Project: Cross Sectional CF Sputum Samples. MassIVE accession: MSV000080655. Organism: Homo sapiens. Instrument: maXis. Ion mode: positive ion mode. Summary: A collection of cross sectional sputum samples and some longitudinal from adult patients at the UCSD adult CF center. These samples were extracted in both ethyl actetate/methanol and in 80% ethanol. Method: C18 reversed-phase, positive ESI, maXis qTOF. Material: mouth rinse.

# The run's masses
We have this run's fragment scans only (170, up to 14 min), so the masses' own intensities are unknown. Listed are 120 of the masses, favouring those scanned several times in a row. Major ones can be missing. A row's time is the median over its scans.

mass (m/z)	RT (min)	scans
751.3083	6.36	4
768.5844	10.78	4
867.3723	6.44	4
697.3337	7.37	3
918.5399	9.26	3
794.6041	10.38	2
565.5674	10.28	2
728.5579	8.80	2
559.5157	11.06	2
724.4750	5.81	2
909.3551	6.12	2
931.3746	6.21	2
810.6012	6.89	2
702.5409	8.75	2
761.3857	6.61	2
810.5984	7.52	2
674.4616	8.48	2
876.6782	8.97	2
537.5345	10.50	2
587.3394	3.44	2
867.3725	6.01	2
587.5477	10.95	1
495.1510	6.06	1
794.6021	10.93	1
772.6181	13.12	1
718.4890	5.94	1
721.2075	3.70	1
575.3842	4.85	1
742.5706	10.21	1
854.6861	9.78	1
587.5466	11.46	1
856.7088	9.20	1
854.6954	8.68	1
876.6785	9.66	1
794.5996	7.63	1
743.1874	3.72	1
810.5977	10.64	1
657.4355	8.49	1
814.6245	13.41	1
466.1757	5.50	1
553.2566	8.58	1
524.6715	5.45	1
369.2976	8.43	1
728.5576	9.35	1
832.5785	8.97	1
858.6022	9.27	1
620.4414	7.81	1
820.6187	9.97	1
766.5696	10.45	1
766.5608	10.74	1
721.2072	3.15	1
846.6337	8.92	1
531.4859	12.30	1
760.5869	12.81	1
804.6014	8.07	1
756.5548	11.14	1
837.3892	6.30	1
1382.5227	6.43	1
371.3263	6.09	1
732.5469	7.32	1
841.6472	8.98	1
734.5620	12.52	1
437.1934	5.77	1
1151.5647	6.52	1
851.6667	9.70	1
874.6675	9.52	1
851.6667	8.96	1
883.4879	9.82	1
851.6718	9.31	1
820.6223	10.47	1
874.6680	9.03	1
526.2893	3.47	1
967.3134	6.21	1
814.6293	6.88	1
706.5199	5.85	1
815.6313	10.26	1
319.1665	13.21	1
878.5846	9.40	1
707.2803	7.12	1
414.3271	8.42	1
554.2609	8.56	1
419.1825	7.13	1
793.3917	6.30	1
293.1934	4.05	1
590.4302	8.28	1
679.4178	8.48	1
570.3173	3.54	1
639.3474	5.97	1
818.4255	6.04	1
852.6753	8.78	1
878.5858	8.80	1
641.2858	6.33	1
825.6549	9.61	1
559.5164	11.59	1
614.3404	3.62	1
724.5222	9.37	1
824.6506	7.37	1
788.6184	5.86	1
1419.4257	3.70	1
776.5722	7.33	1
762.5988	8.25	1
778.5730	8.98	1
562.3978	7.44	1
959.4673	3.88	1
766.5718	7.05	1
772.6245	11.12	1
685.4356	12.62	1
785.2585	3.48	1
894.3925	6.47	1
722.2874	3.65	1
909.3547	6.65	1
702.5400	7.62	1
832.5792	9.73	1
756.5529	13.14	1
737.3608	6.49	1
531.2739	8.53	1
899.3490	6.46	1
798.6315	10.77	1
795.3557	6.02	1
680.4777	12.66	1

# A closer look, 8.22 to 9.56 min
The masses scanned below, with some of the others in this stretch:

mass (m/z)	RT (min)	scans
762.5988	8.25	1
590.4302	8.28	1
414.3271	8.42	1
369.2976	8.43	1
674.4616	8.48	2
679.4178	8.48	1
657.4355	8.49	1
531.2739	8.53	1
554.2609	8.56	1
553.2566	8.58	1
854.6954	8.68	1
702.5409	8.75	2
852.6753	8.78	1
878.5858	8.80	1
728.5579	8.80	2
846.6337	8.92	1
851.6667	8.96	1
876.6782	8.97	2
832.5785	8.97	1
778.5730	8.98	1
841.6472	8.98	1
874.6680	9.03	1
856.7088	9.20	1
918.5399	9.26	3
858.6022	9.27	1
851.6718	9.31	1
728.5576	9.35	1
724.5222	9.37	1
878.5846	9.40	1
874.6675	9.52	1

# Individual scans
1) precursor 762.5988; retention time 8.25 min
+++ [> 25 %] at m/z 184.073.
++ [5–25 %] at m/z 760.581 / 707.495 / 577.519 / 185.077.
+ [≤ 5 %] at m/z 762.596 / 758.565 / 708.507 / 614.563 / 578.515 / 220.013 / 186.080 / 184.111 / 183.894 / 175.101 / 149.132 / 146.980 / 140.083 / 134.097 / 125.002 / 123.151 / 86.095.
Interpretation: Probably PC 34:0, C42H84NO8P, as [M+H]+.
Peak assignments: m/z 762.596 precursor | m/z 577.519 C37H69O4+

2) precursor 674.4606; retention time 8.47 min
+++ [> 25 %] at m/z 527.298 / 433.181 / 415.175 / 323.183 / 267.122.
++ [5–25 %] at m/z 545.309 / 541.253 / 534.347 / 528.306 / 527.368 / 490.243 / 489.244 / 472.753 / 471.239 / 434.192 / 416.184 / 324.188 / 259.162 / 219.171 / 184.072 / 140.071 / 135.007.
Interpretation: Likely CC(C)(C)c1cc(CCC(=O)OCC(CO)(CO)COC(=O)CCc2cc(C(C)(C)C)c(O)c(C(C)(C)C)c2)cc(C(C)(C)C)c1O (C39H60O8, [M+NH4]+).
Peak assignments: m/z 545.309 C31H45O8+ loss of C8H19N | m/z 528.306 C31H44O7+• | m/z 490.243 C26H36NO8+ loss of C13H28 | m/z 434.192 C23H30O8+• | m/z 323.183 C18H27O5+ | m/z 267.122 C14H19O5+
Chance of each structure for C39H60O8 [M+NH4]+: CC(C)(C)c1cc(CCC(=O)OCC(CO)(CO)COC(=O)CCc2cc(C(C)(C)C)c(O)c(C(C)(C)C)c2)cc(C(C)(C)C)c1O (0.74) | something else (0.26)

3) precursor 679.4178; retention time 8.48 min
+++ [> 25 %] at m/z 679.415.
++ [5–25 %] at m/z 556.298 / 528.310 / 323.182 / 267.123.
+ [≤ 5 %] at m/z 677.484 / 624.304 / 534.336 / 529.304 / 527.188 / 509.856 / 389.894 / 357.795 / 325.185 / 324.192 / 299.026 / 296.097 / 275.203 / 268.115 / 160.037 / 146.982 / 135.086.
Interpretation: Comes out with scan 2, and the two masses fit one molecule, C39H60O8, as [M+NH4]+ there and [M+Na]+ here. So this ion is probably C39H60NaO8+.

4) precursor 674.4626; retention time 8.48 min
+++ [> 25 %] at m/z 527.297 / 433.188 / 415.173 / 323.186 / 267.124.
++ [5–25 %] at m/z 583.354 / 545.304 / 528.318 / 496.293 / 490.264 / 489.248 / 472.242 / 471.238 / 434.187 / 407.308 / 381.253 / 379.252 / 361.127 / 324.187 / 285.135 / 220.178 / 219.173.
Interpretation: [M+NH4]+ of C39H60O8; best candidate, uncertain: CC(C)(C)c1cc(CCC(=O)OCC(CO)(CO)COC(=O)CCc2cc(C(C)(C)C)c(O)c(C(C)(C)C)c2)cc(C(C)(C)C)c1O. Likely class: Benzene and substituted derivatives. This scan alone may not settle the call.
Peak assignments: m/z 496.293 C26H42NO8+ loss of C13H22 | m/z 489.248 C27H37O8+ loss of C12H27N | m/z 433.188 C23H29O8+ | m/z 379.252 C25H33NO2+• | m/z 361.127 C19H21O7+ | m/z 323.186 C18H27O5+ | m/z 267.124 C14H19O5+ | m/z 219.173 C15H23O+
Chance of each structure for C39H60O8 [M+NH4]+: CC(C)(C)c1cc(CCC(=O)OCC(CO)(CO)COC(=O)CCc2cc(C(C)(C)C)c(O)c(C(C)(C)C)c2)cc(C(C)(C)C)c1O (0.64) | something else (0.36)

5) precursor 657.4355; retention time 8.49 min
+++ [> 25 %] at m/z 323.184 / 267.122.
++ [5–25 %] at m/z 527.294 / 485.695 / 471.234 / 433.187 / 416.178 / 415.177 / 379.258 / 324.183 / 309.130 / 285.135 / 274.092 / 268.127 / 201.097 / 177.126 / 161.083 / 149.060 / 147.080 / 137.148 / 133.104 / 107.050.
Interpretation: Comes out with scan 2, and the two masses fit one molecule, C39H60O8, as [M+NH4]+ there and [M+H]+ here. [M+H]+ of C39H60O8; best candidate, uncertain: CC(C)(C)c1cc(CCC(=O)OCC(CO)(CO)COC(=O)CCc2cc(C(C)(C)C)c(O)c(C(C)(C)C)c2)cc(C(C)(C)C)c1O. This scan alone may not settle the call.
Peak assignments: m/z 471.234 C27H35O7+ loss of C12H26O | m/z 433.187 C23H29O8+ | m/z 415.177 C23H27O7+ | m/z 323.184 C18H27O5+ | m/z 285.135 C14H21O6+ | m/z 267.122 C14H19O5+ | m/z 177.126 C12H17O+ | m/z 149.060 C9H9O2+ | m/z 147.080 C10H11O+
Chance of each structure for C39H60O8 [M+H]+: CC(C)(C)c1cc(CCC(=O)OCC(CO)(CO)COC(=O)CCc2cc(C(C)(C)C)c(O)c(C(C)(C)C)c2)cc(C(C)(C)C)c1O (0.58) | CC(C)(C)c1cc(CCC(=O)OCC(C)(COC(=O)CCc2cc(C(C)(C)C)c(O)c(C(C)(C)C)c2)C(O)O)cc(C(C)(C)C)c1O (0.05) | something else (0.37)

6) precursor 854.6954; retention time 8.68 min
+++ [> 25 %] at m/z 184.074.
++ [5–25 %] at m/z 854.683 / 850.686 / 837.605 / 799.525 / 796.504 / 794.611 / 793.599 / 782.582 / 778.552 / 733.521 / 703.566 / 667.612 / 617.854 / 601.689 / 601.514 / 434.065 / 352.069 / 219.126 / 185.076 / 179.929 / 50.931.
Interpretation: Tentative composition C50H97NO7P+. This scan alone may not settle the call.

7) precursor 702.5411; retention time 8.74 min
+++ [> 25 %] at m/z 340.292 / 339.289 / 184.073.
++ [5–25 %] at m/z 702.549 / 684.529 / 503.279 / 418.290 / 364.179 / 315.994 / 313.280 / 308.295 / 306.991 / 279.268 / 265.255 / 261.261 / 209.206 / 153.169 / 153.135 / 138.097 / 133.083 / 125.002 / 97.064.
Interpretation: Composition C39H77NO7P+; not identified further.
Peak assignments: m/z 702.549 precursor | m/z 684.529 C39H75NO6P+ loss of H2O | m/z 364.179 C20H29O4P+• | m/z 339.289 C21H39O3+ | m/z 308.295 C20H38NO+ | m/z 279.268 C19H35O+ | m/z 97.064 C6H9O+

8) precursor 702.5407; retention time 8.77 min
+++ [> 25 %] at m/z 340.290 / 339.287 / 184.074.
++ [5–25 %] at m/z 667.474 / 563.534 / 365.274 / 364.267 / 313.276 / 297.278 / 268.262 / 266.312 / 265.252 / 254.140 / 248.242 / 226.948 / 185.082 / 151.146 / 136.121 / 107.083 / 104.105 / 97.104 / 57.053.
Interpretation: Composition C39H77NO7P+; not identified further.
Peak assignments: m/z 365.274 C25H35NO+• | m/z 339.287 C21H39O3+ | m/z 297.278 C19H37O2+ | m/z 268.262 C17H34NO+ | m/z 265.252 C18H33O+ | m/z 254.140 C13H20NO4+

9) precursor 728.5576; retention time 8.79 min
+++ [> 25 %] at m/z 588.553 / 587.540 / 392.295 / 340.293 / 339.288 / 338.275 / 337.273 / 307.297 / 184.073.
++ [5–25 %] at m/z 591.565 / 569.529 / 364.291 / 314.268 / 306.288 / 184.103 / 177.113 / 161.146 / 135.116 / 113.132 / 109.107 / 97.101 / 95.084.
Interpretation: Tentative composition C41H79NO7P+.
Peak assignments: m/z 587.540 C39H71O3+ loss of C2H8NO4P | m/z 569.529 C39H69O2+ | m/z 392.295 C27H38NO+ | m/z 339.288 C21H39O3+ | m/z 337.273 C21H37O3+ | m/z 314.268 C18H36NO3+ | m/z 307.297 C21H39O+ | m/z 135.116 C10H15+ | m/z 113.132 C8H17+ | m/z 97.101 C7H13+

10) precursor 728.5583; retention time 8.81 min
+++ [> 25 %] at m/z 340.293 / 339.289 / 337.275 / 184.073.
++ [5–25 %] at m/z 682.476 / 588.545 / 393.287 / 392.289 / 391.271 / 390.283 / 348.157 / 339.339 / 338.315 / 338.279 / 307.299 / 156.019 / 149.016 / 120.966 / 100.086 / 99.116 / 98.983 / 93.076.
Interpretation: Tentative composition C41H79NO7P+.
Peak assignments: m/z 588.545 C35H75NO3P+ loss of C6H4O4 | m/z 392.289 C24H40O4+• | m/z 348.157 C15H27NO6P+ | m/z 339.289 C21H39O3+ | m/z 337.275 C21H37O3+ | m/z 307.299 C21H39O+ | m/z 99.116 C7H15+ | m/z 98.983 H4O4P+

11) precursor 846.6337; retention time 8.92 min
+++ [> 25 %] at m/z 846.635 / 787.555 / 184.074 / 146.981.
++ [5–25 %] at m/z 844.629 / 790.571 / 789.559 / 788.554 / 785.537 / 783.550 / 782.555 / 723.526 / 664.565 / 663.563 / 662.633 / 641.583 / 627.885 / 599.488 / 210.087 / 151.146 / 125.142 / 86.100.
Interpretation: Tentative composition C50H89NO7P+.
Peak assignments: m/z 790.571 C46H81NO7P+ loss of C4H8 | m/z 788.554 C46H79NO7P+ loss of C4H10

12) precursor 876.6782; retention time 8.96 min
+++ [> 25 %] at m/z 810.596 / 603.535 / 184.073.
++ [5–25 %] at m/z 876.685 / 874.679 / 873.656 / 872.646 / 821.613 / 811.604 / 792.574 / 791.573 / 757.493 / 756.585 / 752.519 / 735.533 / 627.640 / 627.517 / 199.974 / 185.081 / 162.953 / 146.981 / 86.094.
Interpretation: Tentative composition C52H95NO7P+. This scan alone may not settle the call.

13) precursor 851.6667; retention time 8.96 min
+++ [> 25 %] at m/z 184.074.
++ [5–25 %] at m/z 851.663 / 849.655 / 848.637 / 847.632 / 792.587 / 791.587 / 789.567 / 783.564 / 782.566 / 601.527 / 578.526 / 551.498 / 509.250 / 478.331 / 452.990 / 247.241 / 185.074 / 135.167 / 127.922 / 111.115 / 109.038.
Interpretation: Tentative composition C50H93NO7P+. The selected precursor is its M+1 isotope peak.

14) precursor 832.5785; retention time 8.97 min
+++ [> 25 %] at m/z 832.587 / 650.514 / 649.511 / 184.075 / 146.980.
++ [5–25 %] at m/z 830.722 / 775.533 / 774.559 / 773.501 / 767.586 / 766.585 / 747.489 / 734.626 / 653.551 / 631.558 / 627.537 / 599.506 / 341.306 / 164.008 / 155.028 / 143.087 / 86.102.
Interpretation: Tentative composition C46H84NNaO8P+. This scan alone may not settle the call.
Peak assignments: m/z 832.587 precursor | m/z 774.559 C46H79O7P+• | m/z 767.586 C44H82NO7P+• | m/z 747.489 C41H73NaO8P+ loss of C5H11N | m/z 627.537 C41H71O4+ | m/z 599.506 C39H67O4+ | m/z 341.306 C21H41O3+ | m/z 164.008 C2H8NNaO4P+

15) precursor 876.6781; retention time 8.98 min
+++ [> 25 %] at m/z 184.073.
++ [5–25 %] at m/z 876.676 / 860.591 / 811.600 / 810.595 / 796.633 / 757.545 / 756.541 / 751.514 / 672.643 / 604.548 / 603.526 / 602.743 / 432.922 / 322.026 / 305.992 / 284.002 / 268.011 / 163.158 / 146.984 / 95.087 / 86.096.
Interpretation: A weak lead: PC O-44:6, C52H94NO7P, [M+H]+. This scan alone may not settle the call.
Peak assignments: m/z 876.676 precursor | m/z 796.633 C50H87NO4P+ | m/z 268.011 C11H9O6P+• | m/z 146.984 C4H4O4P+ | m/z 86.096 C5H12N+

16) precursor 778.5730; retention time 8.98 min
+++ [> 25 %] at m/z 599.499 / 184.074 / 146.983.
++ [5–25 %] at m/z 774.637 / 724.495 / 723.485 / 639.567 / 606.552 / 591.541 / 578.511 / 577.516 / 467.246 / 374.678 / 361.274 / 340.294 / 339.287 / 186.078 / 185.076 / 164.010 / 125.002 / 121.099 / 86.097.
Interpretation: Tentative composition C45H81NO7P+.
Peak assignments: m/z 599.499 C39H67O4+ loss of C6H14NO3P | m/z 591.541 C41H69NO+• | m/z 578.511 C36H68NO4+ | m/z 577.516 C37H69O4+ | m/z 361.274 C23H37O3+ | m/z 339.287 C21H39O3+ | m/z 164.010 C4H7NO4P+ | m/z 146.983 C4H4O4P+ | m/z 86.097 C5H12N+

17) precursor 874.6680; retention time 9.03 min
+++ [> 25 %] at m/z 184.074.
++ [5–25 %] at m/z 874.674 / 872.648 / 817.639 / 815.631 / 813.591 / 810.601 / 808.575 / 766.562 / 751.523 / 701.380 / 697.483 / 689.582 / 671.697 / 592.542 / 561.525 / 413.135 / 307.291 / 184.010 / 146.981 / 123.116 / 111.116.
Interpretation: Probably PC O-44:7, C52H92NO7P, as [M+H]+.
Peak assignments: m/z 874.674 precursor | m/z 817.639 C49H88NO6P+• | m/z 815.631 C50H88O6P+ loss of C2H5NO | m/z 561.525 C37H69O3+ | m/z 123.116 C9H15+

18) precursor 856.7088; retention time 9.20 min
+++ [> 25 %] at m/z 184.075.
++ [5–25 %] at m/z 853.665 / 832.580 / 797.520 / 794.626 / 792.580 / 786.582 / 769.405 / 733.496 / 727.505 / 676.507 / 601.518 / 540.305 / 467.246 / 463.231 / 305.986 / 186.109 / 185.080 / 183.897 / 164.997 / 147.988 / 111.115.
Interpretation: A weak lead: PC O-42:2, C50H98NO7P, [M+H]+. This scan alone may not settle the call.

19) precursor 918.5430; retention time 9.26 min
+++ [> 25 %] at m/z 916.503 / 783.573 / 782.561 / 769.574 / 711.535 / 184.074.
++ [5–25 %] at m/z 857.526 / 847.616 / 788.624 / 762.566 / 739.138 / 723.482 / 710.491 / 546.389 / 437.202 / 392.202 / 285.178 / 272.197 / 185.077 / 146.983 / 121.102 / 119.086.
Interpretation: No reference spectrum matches. No formula scored well.

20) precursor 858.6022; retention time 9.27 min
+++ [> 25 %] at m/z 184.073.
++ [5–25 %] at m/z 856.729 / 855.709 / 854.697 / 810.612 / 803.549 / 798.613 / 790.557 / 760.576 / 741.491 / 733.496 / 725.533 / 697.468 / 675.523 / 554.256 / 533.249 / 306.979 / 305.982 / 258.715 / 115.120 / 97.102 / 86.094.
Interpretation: [M+H]+ of PC 42:8, C50H84NO8P (rule-based lipid annotation).
Peak assignments: m/z 803.549 C46H78NO8P+• | m/z 97.102 C7H13+

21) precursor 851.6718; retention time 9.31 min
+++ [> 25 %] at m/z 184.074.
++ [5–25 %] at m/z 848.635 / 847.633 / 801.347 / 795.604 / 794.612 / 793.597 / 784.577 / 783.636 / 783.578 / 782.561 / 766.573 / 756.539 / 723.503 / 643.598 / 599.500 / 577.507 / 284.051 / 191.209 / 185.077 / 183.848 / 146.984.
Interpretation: A weak lead: PC O-42:5, C50H92NO7P, [M+H]+. The selected precursor is its M+1 isotope peak.

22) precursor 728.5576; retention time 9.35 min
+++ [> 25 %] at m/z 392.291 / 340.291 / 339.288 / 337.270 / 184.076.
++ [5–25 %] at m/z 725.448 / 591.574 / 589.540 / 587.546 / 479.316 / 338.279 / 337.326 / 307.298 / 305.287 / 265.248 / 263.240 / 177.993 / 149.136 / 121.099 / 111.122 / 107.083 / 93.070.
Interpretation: Composition C41H79NO7P+; not identified further.

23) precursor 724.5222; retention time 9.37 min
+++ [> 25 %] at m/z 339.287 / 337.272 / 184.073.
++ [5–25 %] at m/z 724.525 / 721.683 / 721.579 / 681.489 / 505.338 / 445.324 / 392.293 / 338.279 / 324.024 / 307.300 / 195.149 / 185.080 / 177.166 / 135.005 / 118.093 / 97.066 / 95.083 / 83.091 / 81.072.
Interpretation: Tentative composition C41H75NO7P+. This scan alone may not settle the call.

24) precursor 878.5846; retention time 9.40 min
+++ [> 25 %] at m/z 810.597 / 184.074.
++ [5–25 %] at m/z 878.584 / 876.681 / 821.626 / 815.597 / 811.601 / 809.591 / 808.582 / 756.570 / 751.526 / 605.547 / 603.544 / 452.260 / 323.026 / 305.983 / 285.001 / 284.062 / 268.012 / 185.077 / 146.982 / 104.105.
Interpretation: Tentative composition C47H86NNaO10P+. Another ion of the same compound would help confirm this.
Peak assignments: m/z 878.584 precursor | m/z 146.982 C2H5NaO4P+

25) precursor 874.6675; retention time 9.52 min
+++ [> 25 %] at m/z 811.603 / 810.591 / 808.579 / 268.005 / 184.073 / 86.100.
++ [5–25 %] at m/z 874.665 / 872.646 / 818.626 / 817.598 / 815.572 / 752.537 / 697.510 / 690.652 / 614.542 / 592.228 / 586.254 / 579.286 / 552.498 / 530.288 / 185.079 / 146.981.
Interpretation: A weak lead: PC 44:5, C52H94NO8P, [M+H-H2O]+.

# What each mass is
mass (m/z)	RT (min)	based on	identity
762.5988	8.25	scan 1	likely PC 34:0, C42H84NO8P [M+H]+
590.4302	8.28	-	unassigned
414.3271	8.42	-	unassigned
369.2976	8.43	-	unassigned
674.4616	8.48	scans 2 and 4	likely CC(C)(C)c1cc(CCC(=O)OCC(CO)(CO)COC(=O)CCc2cc(C(C)(C)C)c(O)c(C(C)(C)C)c2)cc(C(C)(C)C)c1O, C39H60O8 [M+NH4]+, usually a lab contaminant
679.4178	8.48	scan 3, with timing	probably [M+Na]+ of the molecule that gives 674.4616 (C39H60O8), usually a lab contaminant
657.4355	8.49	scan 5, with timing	probably [M+H]+ of the molecule that gives 674.4616 (C39H60O8), usually a lab contaminant
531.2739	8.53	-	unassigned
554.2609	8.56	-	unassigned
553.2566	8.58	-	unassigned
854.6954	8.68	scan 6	tentatively C50H97NO7P+
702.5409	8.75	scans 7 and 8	C39H77NO7P+
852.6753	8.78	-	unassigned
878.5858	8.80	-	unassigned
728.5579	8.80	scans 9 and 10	tentatively C41H79NO7P+
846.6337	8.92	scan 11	tentatively C50H89NO7P+
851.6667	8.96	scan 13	perhaps an isotope peak of C50H93NO7P+
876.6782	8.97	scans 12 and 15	tentatively PC O-44:6, C52H94NO7P [M+H]+
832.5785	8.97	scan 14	tentatively C46H84NNaO8P+
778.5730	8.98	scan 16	tentatively C45H81NO7P+
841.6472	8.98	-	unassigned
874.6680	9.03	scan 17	likely PC O-44:7, C52H92NO7P [M+H]+
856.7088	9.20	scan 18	tentatively PC O-42:2, C50H98NO7P [M+H]+
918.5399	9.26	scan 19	unassigned
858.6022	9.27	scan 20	PC 42:8, C50H84NO8P [M+H]+
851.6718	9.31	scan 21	perhaps an isotope peak of C50H93NO7P+
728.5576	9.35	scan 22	probably C41H79NO7P+
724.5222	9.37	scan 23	tentatively C41H75NO7P+
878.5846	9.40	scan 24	tentatively C47H86NNaO10P+
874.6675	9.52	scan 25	tentatively PC 44:5, C52H94NO8P [M+H-H2O]+

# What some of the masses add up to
- At 8.48 min, 3 masses probably come from one molecule, likely CC(C)(C)c1cc(CCC(=O)OCC(CO)(CO)COC(=O)CCc2cc(C(C)(C)C)c(O)c(C(C)(C)C)c2)cc(C(C)(C)C)c1O (C39H60O8), usually a lab contaminant: 674.4616 [M+NH4]+, 657.4355 [M+H]+ and 679.4178 [M+Na]+.